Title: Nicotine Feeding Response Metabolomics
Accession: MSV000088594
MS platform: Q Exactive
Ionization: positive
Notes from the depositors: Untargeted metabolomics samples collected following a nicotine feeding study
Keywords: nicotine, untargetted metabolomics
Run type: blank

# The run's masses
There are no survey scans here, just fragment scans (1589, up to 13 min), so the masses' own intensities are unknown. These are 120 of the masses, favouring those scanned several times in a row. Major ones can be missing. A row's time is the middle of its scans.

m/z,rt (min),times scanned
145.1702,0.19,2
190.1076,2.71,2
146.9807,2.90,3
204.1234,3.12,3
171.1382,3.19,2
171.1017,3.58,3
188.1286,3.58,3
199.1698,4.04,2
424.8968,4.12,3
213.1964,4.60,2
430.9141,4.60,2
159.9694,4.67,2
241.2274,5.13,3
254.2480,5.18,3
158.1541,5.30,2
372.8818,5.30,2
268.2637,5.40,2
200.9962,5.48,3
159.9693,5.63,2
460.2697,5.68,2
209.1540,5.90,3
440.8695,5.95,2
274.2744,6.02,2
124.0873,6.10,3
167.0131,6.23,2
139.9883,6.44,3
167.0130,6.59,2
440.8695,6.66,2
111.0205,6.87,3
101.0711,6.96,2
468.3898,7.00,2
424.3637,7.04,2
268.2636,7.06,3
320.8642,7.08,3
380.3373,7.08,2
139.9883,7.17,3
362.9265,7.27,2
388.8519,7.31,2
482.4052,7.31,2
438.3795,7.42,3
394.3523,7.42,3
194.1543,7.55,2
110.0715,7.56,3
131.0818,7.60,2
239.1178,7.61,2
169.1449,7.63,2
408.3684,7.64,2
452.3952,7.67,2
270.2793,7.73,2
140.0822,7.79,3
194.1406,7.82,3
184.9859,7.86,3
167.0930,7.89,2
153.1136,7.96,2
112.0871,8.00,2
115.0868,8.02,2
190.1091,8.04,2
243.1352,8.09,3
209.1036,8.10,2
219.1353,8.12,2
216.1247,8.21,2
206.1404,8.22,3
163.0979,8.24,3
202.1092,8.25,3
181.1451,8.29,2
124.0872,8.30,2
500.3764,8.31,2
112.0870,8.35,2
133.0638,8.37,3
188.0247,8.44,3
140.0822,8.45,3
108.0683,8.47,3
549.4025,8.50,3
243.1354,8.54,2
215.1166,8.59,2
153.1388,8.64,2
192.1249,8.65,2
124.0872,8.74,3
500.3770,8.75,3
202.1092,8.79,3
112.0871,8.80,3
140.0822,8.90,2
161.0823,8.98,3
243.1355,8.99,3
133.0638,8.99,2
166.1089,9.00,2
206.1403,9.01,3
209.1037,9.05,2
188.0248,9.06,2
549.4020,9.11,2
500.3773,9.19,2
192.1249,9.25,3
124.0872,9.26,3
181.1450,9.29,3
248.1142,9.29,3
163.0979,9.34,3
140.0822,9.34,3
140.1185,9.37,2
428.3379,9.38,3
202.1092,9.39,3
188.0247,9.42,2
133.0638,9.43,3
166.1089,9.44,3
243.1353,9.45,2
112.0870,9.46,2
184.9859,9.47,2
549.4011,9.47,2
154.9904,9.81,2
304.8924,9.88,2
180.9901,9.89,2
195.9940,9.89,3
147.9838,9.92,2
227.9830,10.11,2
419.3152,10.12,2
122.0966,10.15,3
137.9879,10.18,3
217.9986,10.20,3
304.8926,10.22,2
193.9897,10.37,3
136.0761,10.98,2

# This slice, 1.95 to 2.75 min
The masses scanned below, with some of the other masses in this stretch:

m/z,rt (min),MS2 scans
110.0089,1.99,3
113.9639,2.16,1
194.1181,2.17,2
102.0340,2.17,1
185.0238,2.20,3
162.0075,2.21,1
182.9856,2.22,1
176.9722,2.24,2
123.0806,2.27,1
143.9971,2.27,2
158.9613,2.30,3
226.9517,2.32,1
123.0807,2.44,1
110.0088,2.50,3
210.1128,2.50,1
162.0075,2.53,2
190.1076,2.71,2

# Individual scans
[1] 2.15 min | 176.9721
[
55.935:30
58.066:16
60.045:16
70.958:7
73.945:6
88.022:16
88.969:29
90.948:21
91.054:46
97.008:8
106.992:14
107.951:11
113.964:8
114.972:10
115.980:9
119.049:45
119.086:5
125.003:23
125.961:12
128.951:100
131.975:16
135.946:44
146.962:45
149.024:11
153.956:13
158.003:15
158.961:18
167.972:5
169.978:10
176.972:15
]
Likely inorganic or metal-containing ion.

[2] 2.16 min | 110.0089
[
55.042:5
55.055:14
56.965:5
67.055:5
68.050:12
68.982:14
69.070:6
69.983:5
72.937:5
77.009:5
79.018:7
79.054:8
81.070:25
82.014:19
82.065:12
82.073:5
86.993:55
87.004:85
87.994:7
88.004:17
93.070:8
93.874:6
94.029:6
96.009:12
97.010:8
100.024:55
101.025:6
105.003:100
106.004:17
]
Probably not a sample metabolite as such: magnesium adduct ion, MgC3H4NO2+.

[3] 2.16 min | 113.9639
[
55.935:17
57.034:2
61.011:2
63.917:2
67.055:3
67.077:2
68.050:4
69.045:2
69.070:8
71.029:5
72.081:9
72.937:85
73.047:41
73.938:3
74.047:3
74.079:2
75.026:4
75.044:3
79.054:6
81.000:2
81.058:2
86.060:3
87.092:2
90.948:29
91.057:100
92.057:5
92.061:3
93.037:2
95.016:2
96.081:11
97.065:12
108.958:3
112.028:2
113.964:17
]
Probably not a sample metabolite as such: iron adduct ion, FeC2H4NO+.

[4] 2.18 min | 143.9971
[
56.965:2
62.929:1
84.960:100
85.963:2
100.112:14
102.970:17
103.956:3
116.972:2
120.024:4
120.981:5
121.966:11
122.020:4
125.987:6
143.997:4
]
Likely inorganic or metal-containing ion.

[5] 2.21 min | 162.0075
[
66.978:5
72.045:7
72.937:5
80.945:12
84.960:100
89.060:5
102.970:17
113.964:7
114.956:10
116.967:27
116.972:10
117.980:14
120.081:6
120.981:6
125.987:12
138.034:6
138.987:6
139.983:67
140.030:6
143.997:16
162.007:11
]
Likely inorganic or metal-containing ion.

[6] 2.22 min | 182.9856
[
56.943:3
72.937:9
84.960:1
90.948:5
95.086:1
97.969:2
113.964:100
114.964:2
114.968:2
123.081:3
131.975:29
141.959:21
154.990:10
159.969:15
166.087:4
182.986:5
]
Likely inorganic or metal-containing ion.

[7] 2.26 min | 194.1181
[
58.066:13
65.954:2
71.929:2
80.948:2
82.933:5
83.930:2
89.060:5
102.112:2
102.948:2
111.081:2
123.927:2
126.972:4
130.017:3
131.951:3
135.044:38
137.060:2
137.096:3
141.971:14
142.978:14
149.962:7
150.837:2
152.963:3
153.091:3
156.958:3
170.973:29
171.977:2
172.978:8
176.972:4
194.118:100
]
Ion formula C11H16NO2+; adduct and structure open. A better scan would help confirm this.

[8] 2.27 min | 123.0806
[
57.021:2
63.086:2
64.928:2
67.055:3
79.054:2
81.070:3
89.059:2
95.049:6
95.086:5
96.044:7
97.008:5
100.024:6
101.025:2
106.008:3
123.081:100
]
Likely formula C8H10O ([M+H]+, ion C8H11O+).

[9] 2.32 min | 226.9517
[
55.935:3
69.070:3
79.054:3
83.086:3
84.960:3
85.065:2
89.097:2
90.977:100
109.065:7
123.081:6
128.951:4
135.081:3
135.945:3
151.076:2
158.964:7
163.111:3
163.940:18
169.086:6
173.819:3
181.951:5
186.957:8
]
Likely salt cluster ion.

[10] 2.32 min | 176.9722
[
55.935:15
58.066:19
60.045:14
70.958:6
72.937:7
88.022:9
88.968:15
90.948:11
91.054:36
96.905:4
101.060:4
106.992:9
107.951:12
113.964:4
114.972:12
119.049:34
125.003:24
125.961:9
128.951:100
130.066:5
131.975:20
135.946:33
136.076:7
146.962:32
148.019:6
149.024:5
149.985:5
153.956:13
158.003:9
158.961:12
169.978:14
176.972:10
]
Likely inorganic or metal-containing ion.

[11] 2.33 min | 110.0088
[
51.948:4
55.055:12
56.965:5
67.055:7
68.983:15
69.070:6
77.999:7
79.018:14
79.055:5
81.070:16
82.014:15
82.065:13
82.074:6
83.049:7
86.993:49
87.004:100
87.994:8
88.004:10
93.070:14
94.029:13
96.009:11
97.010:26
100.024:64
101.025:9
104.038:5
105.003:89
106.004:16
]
Probably not a sample metabolite as such: magnesium adduct ion, MgC3H4NO2+.

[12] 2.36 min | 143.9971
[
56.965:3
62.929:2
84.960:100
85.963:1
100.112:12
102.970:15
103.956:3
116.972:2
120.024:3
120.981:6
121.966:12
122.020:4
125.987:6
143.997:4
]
Likely inorganic or metal-containing ion.

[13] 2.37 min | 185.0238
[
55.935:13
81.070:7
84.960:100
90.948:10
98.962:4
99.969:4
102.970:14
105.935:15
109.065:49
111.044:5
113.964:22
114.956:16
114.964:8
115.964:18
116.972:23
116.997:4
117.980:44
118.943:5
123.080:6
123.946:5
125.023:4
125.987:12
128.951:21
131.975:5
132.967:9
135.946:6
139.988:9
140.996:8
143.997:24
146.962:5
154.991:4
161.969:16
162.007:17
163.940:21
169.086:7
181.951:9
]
Likely inorganic or metal-containing ion.

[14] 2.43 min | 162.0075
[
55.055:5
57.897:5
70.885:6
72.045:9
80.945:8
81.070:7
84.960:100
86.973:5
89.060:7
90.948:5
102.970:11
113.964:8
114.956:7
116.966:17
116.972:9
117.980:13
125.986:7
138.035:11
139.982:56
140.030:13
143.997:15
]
Likely inorganic or metal-containing ion.

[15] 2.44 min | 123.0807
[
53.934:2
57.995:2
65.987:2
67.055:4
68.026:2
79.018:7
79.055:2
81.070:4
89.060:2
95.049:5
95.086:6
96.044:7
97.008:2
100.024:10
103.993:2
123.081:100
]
Likely formula C8H10O ([M+H]+, ion C8H11O+).
Peak assignments: 123.081: C8H11O+ (precursor) | 95.086: C7H11+ (CO lost) | 95.049: C6H7O+ (C2H4 lost) | 81.070: C6H9+ (C2H2O lost) | 79.055: C6H7+ (C2H4O lost) | 79.018: C5H3O+ (C3H8 lost) | 67.055: C5H7+ (C3H4O lost)

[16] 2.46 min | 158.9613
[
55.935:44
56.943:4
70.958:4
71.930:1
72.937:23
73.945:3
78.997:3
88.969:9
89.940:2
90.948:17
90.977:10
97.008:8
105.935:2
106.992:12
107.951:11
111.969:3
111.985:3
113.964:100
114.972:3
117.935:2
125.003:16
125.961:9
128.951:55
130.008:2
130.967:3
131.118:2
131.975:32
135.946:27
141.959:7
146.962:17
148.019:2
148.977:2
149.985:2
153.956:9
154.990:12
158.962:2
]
Likely salt cluster ion.

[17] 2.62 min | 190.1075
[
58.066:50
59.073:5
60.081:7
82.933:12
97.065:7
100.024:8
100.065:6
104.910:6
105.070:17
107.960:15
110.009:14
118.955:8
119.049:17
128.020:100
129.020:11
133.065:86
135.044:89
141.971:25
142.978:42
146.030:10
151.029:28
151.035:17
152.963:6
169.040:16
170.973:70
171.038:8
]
Best ion formula, uncertain: C8H16NO4+. Another ion of the same compound would help confirm this. Some main peaks are unassigned, so the spectrum may be mixed.

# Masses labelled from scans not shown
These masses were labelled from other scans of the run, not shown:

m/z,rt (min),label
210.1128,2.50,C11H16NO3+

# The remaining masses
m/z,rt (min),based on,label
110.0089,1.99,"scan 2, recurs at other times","probably a magnesium adduct ion (perhaps background, or a peak's tail)"
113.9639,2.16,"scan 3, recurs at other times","probably an iron adduct ion (perhaps background, or a peak's tail)"
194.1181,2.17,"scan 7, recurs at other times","probably C11H16NO2+ (perhaps background, or a peak's tail)"
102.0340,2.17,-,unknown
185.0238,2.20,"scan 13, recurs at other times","probably an inorganic or metal-containing ion (perhaps background, or a peak's tail)"
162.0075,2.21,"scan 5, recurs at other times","probably an inorganic or metal-containing ion (perhaps background, or a peak's tail)"
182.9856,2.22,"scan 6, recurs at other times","probably an inorganic or metal-containing ion (perhaps background, or a peak's tail)"
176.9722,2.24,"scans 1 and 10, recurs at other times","probably an inorganic or metal-containing ion (perhaps background, or a peak's tail)"
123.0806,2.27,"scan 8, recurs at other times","probably C8H10O [M+H]+ (perhaps background, or a peak's tail)"
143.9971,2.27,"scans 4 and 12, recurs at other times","probably an inorganic or metal-containing ion (perhaps background, or a peak's tail)"
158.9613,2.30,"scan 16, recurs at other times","probably a salt cluster ion (perhaps background, or a peak's tail)"
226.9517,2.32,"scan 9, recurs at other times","probably a salt cluster ion (perhaps background, or a peak's tail)"
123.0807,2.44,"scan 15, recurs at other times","probably C8H10O [M+H]+ (perhaps background, or a peak's tail)"
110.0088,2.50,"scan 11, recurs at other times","probably a magnesium adduct ion (perhaps background, or a peak's tail)"
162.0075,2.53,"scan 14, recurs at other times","probably an inorganic or metal-containing ion (perhaps background, or a peak's tail)"
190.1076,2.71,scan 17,tentatively C8H16NO4+ (the spectrum may be mixed)